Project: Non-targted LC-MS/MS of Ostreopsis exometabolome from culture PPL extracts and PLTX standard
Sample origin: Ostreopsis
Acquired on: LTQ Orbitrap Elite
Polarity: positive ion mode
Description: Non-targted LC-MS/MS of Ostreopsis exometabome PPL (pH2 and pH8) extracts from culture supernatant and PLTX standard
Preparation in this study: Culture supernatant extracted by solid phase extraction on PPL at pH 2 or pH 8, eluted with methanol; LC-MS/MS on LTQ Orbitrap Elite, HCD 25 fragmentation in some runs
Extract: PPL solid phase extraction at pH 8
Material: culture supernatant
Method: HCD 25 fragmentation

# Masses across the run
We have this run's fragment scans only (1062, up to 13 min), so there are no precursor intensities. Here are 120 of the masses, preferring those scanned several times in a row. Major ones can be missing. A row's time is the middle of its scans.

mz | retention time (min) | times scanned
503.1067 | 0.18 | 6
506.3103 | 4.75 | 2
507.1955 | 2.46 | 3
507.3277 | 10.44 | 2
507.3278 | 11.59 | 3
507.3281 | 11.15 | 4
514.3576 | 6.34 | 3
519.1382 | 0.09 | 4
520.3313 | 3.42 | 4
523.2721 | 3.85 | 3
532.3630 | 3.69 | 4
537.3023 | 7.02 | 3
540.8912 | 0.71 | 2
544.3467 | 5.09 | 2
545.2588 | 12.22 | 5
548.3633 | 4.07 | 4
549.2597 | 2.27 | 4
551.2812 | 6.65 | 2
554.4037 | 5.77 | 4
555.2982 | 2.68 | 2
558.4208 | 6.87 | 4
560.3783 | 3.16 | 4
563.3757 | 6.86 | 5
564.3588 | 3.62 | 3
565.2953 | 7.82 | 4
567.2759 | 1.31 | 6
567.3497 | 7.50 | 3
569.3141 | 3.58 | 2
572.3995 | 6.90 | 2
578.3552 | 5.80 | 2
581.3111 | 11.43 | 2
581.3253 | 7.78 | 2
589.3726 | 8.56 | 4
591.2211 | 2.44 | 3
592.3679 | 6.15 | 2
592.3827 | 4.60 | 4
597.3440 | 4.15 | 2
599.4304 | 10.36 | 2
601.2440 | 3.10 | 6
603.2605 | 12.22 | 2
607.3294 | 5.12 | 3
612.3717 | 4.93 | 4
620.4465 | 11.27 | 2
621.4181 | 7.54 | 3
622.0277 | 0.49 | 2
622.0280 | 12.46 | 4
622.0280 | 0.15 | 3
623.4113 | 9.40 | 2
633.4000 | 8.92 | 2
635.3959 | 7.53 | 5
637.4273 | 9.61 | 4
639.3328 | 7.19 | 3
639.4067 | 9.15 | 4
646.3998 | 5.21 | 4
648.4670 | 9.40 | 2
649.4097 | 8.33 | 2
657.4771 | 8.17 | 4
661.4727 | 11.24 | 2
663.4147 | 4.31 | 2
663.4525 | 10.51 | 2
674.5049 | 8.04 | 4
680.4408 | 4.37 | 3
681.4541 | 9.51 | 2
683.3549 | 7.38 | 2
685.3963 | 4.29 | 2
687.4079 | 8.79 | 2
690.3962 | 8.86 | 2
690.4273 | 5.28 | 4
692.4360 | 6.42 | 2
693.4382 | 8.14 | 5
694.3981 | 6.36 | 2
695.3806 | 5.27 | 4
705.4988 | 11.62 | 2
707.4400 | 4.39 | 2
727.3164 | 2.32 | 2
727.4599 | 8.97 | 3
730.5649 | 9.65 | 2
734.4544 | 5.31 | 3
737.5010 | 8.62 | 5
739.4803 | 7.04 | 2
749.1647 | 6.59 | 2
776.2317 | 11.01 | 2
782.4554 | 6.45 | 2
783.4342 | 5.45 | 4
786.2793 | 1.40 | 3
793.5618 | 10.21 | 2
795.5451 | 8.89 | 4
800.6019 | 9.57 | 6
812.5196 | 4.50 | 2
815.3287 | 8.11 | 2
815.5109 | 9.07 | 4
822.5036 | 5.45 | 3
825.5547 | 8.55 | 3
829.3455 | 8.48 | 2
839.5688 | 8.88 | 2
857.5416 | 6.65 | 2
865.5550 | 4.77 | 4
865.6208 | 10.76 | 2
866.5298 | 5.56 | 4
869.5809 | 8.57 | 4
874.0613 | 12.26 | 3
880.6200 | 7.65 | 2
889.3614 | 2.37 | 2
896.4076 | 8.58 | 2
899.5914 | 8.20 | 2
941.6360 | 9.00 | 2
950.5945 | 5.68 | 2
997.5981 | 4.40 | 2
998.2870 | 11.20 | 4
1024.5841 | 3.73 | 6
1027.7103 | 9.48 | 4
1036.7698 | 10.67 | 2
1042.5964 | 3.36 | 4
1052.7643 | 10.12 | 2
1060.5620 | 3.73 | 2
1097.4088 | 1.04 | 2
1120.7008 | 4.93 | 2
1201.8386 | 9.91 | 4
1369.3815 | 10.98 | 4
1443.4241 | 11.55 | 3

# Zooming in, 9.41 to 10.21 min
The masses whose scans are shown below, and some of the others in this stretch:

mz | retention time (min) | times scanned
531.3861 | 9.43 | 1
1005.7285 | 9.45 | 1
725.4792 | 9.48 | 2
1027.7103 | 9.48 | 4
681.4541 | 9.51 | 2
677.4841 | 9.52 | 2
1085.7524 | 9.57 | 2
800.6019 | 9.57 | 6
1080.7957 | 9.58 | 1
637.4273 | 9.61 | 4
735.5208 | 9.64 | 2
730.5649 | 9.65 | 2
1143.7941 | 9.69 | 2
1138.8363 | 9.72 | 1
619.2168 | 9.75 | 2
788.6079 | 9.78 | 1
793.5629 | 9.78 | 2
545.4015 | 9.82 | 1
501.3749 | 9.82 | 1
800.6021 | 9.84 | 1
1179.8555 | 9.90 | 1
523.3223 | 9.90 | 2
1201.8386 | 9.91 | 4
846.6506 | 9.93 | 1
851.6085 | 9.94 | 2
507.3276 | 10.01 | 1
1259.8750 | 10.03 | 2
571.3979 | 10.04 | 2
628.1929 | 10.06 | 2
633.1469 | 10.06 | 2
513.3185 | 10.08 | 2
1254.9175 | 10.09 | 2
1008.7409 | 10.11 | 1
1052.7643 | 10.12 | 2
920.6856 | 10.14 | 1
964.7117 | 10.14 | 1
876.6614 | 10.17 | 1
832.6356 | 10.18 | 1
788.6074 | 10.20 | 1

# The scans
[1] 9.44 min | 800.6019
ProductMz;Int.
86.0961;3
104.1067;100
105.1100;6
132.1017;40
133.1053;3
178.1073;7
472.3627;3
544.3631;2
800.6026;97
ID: Tentative composition C48H82NO8+.
Annotated peaks:
  104.1067 C5H14NO+
  132.1017 C6H14NO2+
  178.1073 C7H16NO4+
  800.6026 precursor

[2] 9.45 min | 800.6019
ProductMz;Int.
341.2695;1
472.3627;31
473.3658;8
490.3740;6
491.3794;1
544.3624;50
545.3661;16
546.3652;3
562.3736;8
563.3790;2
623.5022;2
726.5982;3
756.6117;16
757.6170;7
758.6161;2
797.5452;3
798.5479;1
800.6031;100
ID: Tentative composition C48H82NO8+.
Annotated peaks:
  472.3627 C26H50NO6+
  490.3740 C26H52NO7+
  544.3624 C32H50NO6+
  562.3736 C32H52NO7+
  756.6117 C47H82NO6+ (loss of CO2)
  800.6031 precursor

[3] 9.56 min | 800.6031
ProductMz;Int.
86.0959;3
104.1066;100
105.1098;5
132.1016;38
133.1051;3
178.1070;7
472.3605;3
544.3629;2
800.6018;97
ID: Tentative composition C48H82NO8+.
Annotated peaks:
  104.1066 C5H14NO+
  132.1016 C6H14NO2+
  178.1070 C7H16NO4+
  800.6018 precursor

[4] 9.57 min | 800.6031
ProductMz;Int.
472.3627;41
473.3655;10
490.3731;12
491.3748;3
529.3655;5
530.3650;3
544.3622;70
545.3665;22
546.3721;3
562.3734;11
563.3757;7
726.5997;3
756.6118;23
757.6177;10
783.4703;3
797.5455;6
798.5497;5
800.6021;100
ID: Tentative composition C48H82NO8+.
Annotated peaks:
  472.3627 C26H50NO6+
  490.3731 C26H52NO7+
  544.3622 C32H50NO6+
  562.3734 C32H52NO7+
  726.5997 C46H80NO5+ (loss of C2H2O3)
  756.6118 C47H82NO6+ (loss of CO2)
  800.6021 precursor

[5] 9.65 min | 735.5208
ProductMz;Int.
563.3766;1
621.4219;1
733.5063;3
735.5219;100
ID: Tentative composition C37H76NaO12+. This ion alone may not settle the call.

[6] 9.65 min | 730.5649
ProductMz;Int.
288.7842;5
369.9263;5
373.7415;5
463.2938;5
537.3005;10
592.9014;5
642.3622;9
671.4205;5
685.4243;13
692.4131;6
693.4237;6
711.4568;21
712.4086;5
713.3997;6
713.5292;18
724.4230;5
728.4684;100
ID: Tentative composition C37H80NO12+. This scan alone may not settle the call.

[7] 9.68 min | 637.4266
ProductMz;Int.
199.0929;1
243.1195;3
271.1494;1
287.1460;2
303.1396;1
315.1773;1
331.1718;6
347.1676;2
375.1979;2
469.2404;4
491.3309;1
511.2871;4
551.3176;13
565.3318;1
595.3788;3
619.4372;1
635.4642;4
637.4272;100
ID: Tentative composition C34H62NaO9+. Confidence 0.60.
Annotated peaks:
  199.0929 C8H16NaO4+
  243.1195 C10H20NaO5+
  287.1460 C12H24NaO6+
  303.1396 C12H24NaO7+
  315.1773 C14H28NaO6+
  331.1718 C14H28NaO7+
  375.1979 C16H32NaO8+
  469.2404 C22H38NaO9+
  491.3309 C27H48NaO6+
  511.2871 C25H44NaO9+
  551.3176 C28H48NaO9+ (loss of C6H14)
  565.3318 C29H50NaO9+ (loss of C5H12)
  595.3788 C31H56NaO9+ (loss of C3H6)
  637.4272 precursor

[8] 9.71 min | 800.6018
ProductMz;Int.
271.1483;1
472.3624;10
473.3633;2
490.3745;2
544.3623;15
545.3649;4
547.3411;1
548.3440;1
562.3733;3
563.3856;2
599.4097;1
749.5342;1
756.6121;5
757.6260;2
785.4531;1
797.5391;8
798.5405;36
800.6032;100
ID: The ion is C48H82NO8+. This scan alone may not settle the call.

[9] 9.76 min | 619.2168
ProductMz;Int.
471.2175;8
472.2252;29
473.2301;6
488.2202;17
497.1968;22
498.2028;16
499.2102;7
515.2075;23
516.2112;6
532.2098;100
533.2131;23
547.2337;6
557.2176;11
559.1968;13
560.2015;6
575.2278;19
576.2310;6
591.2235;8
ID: Tentative composition C35H31N4O7+. Confidence 0.51.
Annotated peaks:
  472.2252 C33H30NO2+
  488.2202 C33H30NO3+
  532.2098 C34H30NO5+ (loss of CHN3O2)
  547.2337 C33H31N4O4+ (loss of C2O3)
  557.2176 C34H29N4O4+ (loss of CH2O3)
  559.1968 C33H27N4O5+ (loss of C2H4O2)
  575.2278 C34H31N4O5+ (loss of CO2)
  591.2235 C34H31N4O6+ (loss of CO)

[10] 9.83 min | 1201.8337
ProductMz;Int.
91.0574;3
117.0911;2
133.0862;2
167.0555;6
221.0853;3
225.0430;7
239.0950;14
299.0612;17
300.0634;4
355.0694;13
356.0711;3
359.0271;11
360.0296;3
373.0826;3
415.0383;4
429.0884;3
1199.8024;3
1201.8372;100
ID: Tentative composition C60H122NaO21+. This ion alone may not settle the call.

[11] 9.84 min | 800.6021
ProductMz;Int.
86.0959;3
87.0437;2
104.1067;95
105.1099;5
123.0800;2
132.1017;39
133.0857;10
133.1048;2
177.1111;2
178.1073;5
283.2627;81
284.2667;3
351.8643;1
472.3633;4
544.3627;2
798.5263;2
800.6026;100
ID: Tentative composition C48H82NO8+.
Annotated peaks:
  104.1067 C5H14NO+
  132.1017 C6H14NO2+
  178.1073 C7H16NO4+
  283.2627 C18H35O2+
  472.3633 C26H50NO6+
  800.6026 precursor

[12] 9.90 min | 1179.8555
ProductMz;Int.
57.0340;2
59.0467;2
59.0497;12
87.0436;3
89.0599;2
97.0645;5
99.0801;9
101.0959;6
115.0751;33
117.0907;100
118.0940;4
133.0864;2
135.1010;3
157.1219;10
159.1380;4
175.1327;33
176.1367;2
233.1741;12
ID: [M+H]+ of C60H122O21; a weak lead is CC(O)COC(C)COC(C)COC(C)COC(C)COC(C)COC(C)COC(C)COC(C)COC(C)COC(C)COC(C)COC(C)COC(C)COC(C)COC(C)COC(C)COC(C)COC(C)COC(C)CO or something close to it. Confidence 0.51. Likely class: Organooxygen compounds.
Chance of each structure for C60H122O21 [M+H]+:
  CC(O)COC(C)COC(C)COC(C)COC(C)COC(C)COC(C)COC(C)COC(C)COC(C)COC(C)COC(C)COC(C)COC(C)COC(C)COC(C)COC(C)COC(C)COC(C)COC(C)CO (0.36)
  other (0.64)
Annotated peaks:
  59.0497 C3H7O+
  97.0645 C6H9O+
  99.0801 C6H11O+
  101.0959 C6H13O+
  115.0751 C6H11O2+
  117.0907 C6H13O2+
  157.1219 C9H17O2+
  159.1380 C9H19O2+
  175.1327 C9H19O3+
  233.1741 C12H25O4+

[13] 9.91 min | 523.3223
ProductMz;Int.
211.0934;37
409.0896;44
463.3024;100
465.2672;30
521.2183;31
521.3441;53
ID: The ion is C27H48NaO8+. This scan alone may not settle the call.

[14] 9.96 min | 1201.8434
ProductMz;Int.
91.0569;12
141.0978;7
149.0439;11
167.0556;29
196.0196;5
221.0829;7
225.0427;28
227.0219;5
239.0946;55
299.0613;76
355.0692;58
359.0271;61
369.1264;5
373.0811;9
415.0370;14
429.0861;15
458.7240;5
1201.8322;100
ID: Comes out with scan 12, and together they fit one molecule, C60H122O21, as [M+H]+ there and [M+Na]+ here. That would make the ion C60H122NaO21+.

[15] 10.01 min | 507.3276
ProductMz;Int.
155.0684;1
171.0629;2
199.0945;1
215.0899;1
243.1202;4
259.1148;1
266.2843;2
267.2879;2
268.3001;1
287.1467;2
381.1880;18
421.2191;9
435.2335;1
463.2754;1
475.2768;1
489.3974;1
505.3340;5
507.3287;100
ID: Ion C27H48NaO7+, likely [M+Na]+ of C27H48O7; structure open. Confidence 0.81.
Chance of each structure for C27H48O7 [M+Na]+:
  CCCCCCC(C)(C)c1ccc(OCCOCCOCCOCCOCCOCCO)cc1 (0.19)
  CCC(C)(CC(C)(C)C)c1ccc(OCCOCCOCCOCCOCCOCCO)cc1 (in silico) (0.04)
  CCCCCC(C)(CC)c1ccc(OCCOCCOCCOCCOCCOCCO)cc1 (0.03)
  CCC(C)(C)CC(C)(C)c1ccc(OCCOCCOCCOCCOCCOCCO)cc1 (in silico) (0.03)
  other (0.71)
Annotated peaks:
  155.0684 C6H12NaO3+
  171.0629 C6H12NaO4+
  199.0945 C8H16NaO4+
  243.1202 C10H20NaO5+
  259.1148 C10H20NaO6+
  287.1467 C12H24NaO6+
  381.1880 C18H30NaO7+
  421.2191 C21H34NaO7+ (loss of C6H14)
  435.2335 C22H36NaO7+ (loss of C5H12)
  507.3287 precursor

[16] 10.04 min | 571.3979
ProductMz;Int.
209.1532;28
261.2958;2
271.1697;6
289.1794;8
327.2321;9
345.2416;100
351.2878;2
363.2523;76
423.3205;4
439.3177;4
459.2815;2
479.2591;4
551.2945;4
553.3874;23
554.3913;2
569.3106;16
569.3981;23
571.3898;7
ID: Ranked ion formulas (unconfirmed): C35H55O6+ 0.84; C33H56NaO6+ 0.14. Assuming C35H55O6+: fragments: 553.3874 C35H53O5+, 363.2523 C22H35O4+, 345.2416 C22H33O3+, 327.2321 C22H31O2+, 289.1794 C18H25O3+, 271.1697 C18H23O2+, 209.1532 C13H21O2+. Precursor loses H2O to 553.3874.

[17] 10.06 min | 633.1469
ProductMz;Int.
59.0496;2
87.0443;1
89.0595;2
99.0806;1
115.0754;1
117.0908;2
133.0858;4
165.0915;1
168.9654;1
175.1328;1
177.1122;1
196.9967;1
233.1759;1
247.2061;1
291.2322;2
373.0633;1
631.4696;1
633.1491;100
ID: Fragments with one fitting formula: 165.0915 C10H13O2+, 117.0908 C6H13O2+, 115.0754 C6H11O2+, 99.0806 C6H11O+, 89.0595 C4H9O2+, 87.0443 C4H7O2+, 59.0496 C3H7O+. Commonly read as 89.0595 (polyethylene glycol unit), though other structures fit.

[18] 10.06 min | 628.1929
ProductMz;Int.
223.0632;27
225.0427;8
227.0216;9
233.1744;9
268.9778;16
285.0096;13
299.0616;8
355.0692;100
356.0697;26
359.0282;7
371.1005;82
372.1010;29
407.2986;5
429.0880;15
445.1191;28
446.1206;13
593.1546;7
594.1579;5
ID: Likely siloxane background ion. This scan alone may not settle the call. Confidence 0.93.

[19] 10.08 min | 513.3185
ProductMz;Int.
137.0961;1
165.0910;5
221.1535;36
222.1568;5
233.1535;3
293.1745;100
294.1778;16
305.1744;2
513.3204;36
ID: Ranked ion formulas (unconfirmed): C26H45N2O8+ 0.12.

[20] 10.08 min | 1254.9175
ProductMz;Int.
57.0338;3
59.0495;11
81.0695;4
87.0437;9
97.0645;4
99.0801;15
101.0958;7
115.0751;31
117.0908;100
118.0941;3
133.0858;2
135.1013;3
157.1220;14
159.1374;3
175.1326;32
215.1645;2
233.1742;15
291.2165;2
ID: [M+NH4]+ of C63H128O22, probably CC(O)COC(C)COC(C)COC(C)COC(C)COC(C)COC(C)COC(C)COC(C)COC(C)COC(C)COC(C)COC(C)COC(C)COC(C)COC(C)COC(C)COC(C)COC(C)COC(C)COC(C)CO. Confidence 0.76.
Chance of each structure for C63H128O22 [M+NH4]+:
  CC(O)COC(C)COC(C)COC(C)COC(C)COC(C)COC(C)COC(C)COC(C)COC(C)COC(C)COC(C)COC(C)COC(C)COC(C)COC(C)COC(C)COC(C)COC(C)COC(C)COC(C)CO (0.76)
  other (0.24)
Annotated peaks:
  59.0495 C3H7O+
  87.0437 C4H7O2+
  97.0645 C6H9O+
  99.0801 C6H11O+
  101.0958 C6H13O+
  115.0751 C6H11O2+
  117.0908 C6H13O2+
  157.1220 C9H17O2+
  175.1326 C9H19O3+
  233.1742 C12H25O4+

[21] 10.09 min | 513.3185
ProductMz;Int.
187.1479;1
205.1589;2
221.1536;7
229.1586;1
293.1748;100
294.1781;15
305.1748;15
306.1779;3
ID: Ranked ion formulas (unconfirmed): C26H45N2O8+ 0.12.

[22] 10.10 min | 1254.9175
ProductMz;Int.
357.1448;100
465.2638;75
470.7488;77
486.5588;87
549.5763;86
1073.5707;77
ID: The ion is C63H132NO22+. This scan alone may not settle the call. Much of the strong signal is not assigned to this ion.

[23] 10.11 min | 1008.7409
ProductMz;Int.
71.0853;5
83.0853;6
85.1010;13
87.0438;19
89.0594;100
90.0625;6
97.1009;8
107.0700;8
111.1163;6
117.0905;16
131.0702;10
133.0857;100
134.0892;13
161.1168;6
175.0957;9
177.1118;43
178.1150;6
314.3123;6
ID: [M+NH4]+ of C50H102O18; a weak lead is CCCCCCCCCCCCCCCCOCCOCCOCCOCCOCCOCCOCCOCCOCCOCCOCCOCCOCCOCCOCCOCCOCCO or something close to it. Confidence 0.54.
Annotated peaks:
  71.0853 C5H11+
  83.0853 C6H11+
  85.1010 C6H13+
  87.0438 C4H7O2+
  89.0594 C4H9O2+
  97.1009 C7H13+
  107.0700 C4H11O3+
  111.1163 C8H15+
  117.0905 C6H13O2+
  131.0702 C6H11O3+
  161.1168 C8H17O3+
  175.0957 C8H15O4+
  177.1118 C8H17O4+

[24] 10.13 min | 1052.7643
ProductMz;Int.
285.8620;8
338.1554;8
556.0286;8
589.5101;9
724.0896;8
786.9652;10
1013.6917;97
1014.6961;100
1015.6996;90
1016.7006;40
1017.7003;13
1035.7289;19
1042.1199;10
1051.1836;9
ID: Tentative composition C52H110NO19+. This scan alone may not settle the call.

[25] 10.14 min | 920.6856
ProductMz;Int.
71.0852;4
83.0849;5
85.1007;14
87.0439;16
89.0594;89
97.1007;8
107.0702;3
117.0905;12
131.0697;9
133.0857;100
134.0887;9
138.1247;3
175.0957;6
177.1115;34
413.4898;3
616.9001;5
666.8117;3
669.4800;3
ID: [M+NH4]+ of C46H94O16; a weak lead is CCCCCCCCCCCCCCCCOCCOCCOCCOCCOCCOCCOCCOCCOCCOCCOCCOCCOCCOCCOCCO or something close to it. Confidence 0.51. Likely class: Organooxygen compounds.
Chance of each structure for C46H94O16 [M+NH4]+:
  CCCCCCCCCCCCCCCCOCCOCCOCCOCCOCCOCCOCCOCCOCCOCCOCCOCCOCCOCCOCCO (0.37)
  other (0.63)
Annotated peaks:
  71.0852 C5H11+
  83.0849 C6H11+
  85.1007 C6H13+
  87.0439 C4H7O2+
  89.0594 C4H9O2+
  97.1007 C7H13+
  117.0905 C6H13O2+
  131.0697 C6H11O3+
  175.0957 C8H15O4+
  177.1115 C8H17O4+

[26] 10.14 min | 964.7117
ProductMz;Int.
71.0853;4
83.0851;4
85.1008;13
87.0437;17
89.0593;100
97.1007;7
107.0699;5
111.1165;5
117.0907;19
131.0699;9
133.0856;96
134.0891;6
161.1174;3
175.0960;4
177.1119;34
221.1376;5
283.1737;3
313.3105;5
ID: Ion C48H102NO17+, likely [M+NH4]+ of C48H98O17; structure open. Confidence 0.96.
Annotated peaks:
  83.0851 C6H11+
  85.1008 C6H13+
  87.0437 C4H7O2+
  89.0593 C4H9O2+
  97.1007 C7H13+
  107.0699 C4H11O3+
  111.1165 C8H15+
  117.0907 C6H13O2+
  131.0699 C6H11O3+
  175.0960 C8H15O4+
  177.1119 C8H17O4+
  221.1376 C10H21O5+
  313.3105 C20H41O2+

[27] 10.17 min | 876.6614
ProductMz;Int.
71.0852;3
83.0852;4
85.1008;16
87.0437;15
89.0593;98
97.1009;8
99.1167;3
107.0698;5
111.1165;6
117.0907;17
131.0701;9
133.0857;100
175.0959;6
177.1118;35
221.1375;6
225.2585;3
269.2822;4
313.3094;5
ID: Ion C44H94NO15+, likely [M+NH4]+ of C44H90O15; structure open. Confidence 0.95. Likely class: Organooxygen compounds.
Chance of each structure for C44H90O15 [M+NH4]+:
  CCCCCCCCCCCCCCCCOCCOCCOCCOCCOCCOCCOCCOCCOCCOCCOCCOCCOCCOCCO (0.43)
  other (0.57)
Annotated peaks:
  83.0852 C6H11+
  85.1008 C6H13+
  87.0437 C4H7O2+
  89.0593 C4H9O2+
  97.1009 C7H13+
  107.0698 C4H11O3+
  111.1165 C8H15+
  117.0907 C6H13O2+
  131.0701 C6H11O3+
  175.0959 C8H15O4+
  177.1118 C8H17O4+
  221.1375 C10H21O5+
  313.3094 C20H41O2+

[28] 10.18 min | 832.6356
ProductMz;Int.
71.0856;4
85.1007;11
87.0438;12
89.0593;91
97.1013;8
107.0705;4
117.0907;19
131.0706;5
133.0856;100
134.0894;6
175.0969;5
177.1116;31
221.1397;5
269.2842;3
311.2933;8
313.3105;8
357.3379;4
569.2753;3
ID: Ion C42H90NO14+, likely [M+NH4]+ of C42H86O14; structure open. Confidence 0.94. Likely class: Organooxygen compounds.
Annotated peaks:
  71.0856 C5H11+
  85.1007 C6H13+
  87.0438 C4H7O2+
  89.0593 C4H9O2+
  97.1013 C7H13+
  117.0907 C6H13O2+
  131.0706 C6H11O3+
  175.0969 C8H15O4+
  177.1116 C8H17O4+
  311.2933 C20H39O2+
  313.3105 C20H41O2+

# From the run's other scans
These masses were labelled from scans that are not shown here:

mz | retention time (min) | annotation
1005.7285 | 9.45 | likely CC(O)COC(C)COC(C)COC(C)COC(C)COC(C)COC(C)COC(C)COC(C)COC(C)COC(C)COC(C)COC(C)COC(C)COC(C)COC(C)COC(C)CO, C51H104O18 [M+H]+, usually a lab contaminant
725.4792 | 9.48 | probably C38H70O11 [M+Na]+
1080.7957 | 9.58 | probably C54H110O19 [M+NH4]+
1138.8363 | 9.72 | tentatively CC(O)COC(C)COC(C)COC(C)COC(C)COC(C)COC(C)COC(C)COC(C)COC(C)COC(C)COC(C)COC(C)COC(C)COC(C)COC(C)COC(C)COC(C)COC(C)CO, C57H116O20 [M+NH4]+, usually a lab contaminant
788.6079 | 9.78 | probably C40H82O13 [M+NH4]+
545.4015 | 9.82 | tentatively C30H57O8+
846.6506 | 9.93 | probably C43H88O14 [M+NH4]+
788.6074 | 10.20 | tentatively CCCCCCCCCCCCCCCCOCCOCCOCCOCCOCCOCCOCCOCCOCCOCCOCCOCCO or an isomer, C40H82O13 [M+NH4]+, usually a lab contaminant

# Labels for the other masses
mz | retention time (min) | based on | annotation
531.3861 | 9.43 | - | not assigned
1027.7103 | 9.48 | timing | probably [M+Na]+ of the molecule that gives 1005.7285 (C51H104O18), usually a lab contaminant
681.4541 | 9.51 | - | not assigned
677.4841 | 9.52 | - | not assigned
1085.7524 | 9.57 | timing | probably [M+Na]+ of the molecule that gives 1080.7957 (C54H110O19)
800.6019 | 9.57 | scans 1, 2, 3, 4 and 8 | tentatively C48H82NO8+
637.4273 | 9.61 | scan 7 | tentatively C34H62NaO9+
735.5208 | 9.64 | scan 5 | tentatively C37H76NaO12+
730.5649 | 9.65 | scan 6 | tentatively C37H80NO12+
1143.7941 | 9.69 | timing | probably [M+Na]+ of the molecule that gives 1138.8363 (C57H116O20), usually a lab contaminant
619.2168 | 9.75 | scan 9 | tentatively C35H31N4O7+
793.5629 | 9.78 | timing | probably [M+Na]+ of the molecule that gives 788.6079 (C40H82O13)
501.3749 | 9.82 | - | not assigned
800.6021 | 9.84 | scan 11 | tentatively C48H82NO8+
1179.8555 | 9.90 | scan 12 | tentatively CC(O)COC(C)COC(C)COC(C)COC(C)COC(C)COC(C)COC(C)COC(C)COC(C)COC(C)COC(C)COC(C)COC(C)COC(C)COC(C)COC(C)COC(C)COC(C)COC(C)CO or an isomer, C60H122O21 [M+H]+, usually a lab contaminant
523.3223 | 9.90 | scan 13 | probably C27H48NaO8+
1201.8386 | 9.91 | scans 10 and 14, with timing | probably [M+Na]+ of the molecule that gives 1179.8555 (C60H122O21), usually a lab contaminant
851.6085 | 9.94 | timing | probably [M+Na]+ of the molecule that gives 846.6506 (C43H88O14)
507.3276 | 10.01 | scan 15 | probably C27H48O7 [M+Na]+
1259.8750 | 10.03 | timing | probably [M+Na]+ of the molecule that gives 1254.9175 (C63H128O22), usually a lab contaminant
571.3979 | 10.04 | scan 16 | not assigned
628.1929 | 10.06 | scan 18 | probably a siloxane background ion
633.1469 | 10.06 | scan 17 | not assigned
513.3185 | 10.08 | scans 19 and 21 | not assigned
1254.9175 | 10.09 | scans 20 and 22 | likely CC(O)COC(C)COC(C)COC(C)COC(C)COC(C)COC(C)COC(C)COC(C)COC(C)COC(C)COC(C)COC(C)COC(C)COC(C)COC(C)COC(C)COC(C)COC(C)COC(C)COC(C)CO, C63H128O22 [M+NH4]+, usually a lab contaminant
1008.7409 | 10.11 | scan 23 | tentatively CCCCCCCCCCCCCCCCOCCOCCOCCOCCOCCOCCOCCOCCOCCOCCOCCOCCOCCOCCOCCOCCOCCO or an isomer, C50H102O18 [M+NH4]+, usually a lab contaminant
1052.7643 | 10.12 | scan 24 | tentatively C52H110NO19+
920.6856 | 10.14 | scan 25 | tentatively CCCCCCCCCCCCCCCCOCCOCCOCCOCCOCCOCCOCCOCCOCCOCCOCCOCCOCCOCCOCCO or an isomer, C46H94O16 [M+NH4]+, usually a lab contaminant
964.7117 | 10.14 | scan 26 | probably C48H98O17 [M+NH4]+
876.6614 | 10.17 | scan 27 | probably C44H90O15 [M+NH4]+
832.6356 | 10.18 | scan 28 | probably C42H86O14 [M+NH4]+

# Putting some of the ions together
- At 9.45 min, 2 masses probably come from one molecule, likely CC(O)COC(C)COC(C)COC(C)COC(C)COC(C)COC(C)COC(C)COC(C)COC(C)COC(C)COC(C)COC(C)COC(C)COC(C)COC(C)COC(C)CO (C51H104O18), usually a lab contaminant: 1005.7285 [M+H]+ and 1027.7103 [M+Na]+.
- At 9.58 min, 2 masses probably come from one molecule, C54H110O19: 1080.7957 [M+NH4]+ and 1085.7524 [M+Na]+.
- At 9.72 min, 2 masses probably come from one molecule, tentatively CC(O)COC(C)COC(C)COC(C)COC(C)COC(C)COC(C)COC(C)COC(C)COC(C)COC(C)COC(C)COC(C)COC(C)COC(C)COC(C)COC(C)COC(C)COC(C)CO (C57H116O20), usually a lab contaminant: 1138.8363 [M+NH4]+ and 1143.7941 [M+Na]+.
- At 9.78 min, 2 masses probably come from one molecule, C40H82O13: 788.6079 [M+NH4]+ and 793.5629 [M+Na]+.
- At 9.90 min, 2 masses probably come from one molecule, tentatively CC(O)COC(C)COC(C)COC(C)COC(C)COC(C)COC(C)COC(C)COC(C)COC(C)COC(C)COC(C)COC(C)COC(C)COC(C)COC(C)COC(C)COC(C)COC(C)COC(C)CO or an isomer (C60H122O21), usually a lab contaminant: 1179.8555 [M+H]+ and 1201.8386 [M+Na]+.
- At 9.93 min, 2 masses probably come from one molecule, C43H88O14: 846.6506 [M+NH4]+ and 851.6085 [M+Na]+.
- At 10.09 min, 2 masses probably come from one molecule, likely CC(O)COC(C)COC(C)COC(C)COC(C)COC(C)COC(C)COC(C)COC(C)COC(C)COC(C)COC(C)COC(C)COC(C)COC(C)COC(C)COC(C)COC(C)COC(C)COC(C)COC(C)CO (C63H128O22), usually a lab contaminant: 1254.9175 [M+NH4]+ and 1259.8750 [M+Na]+.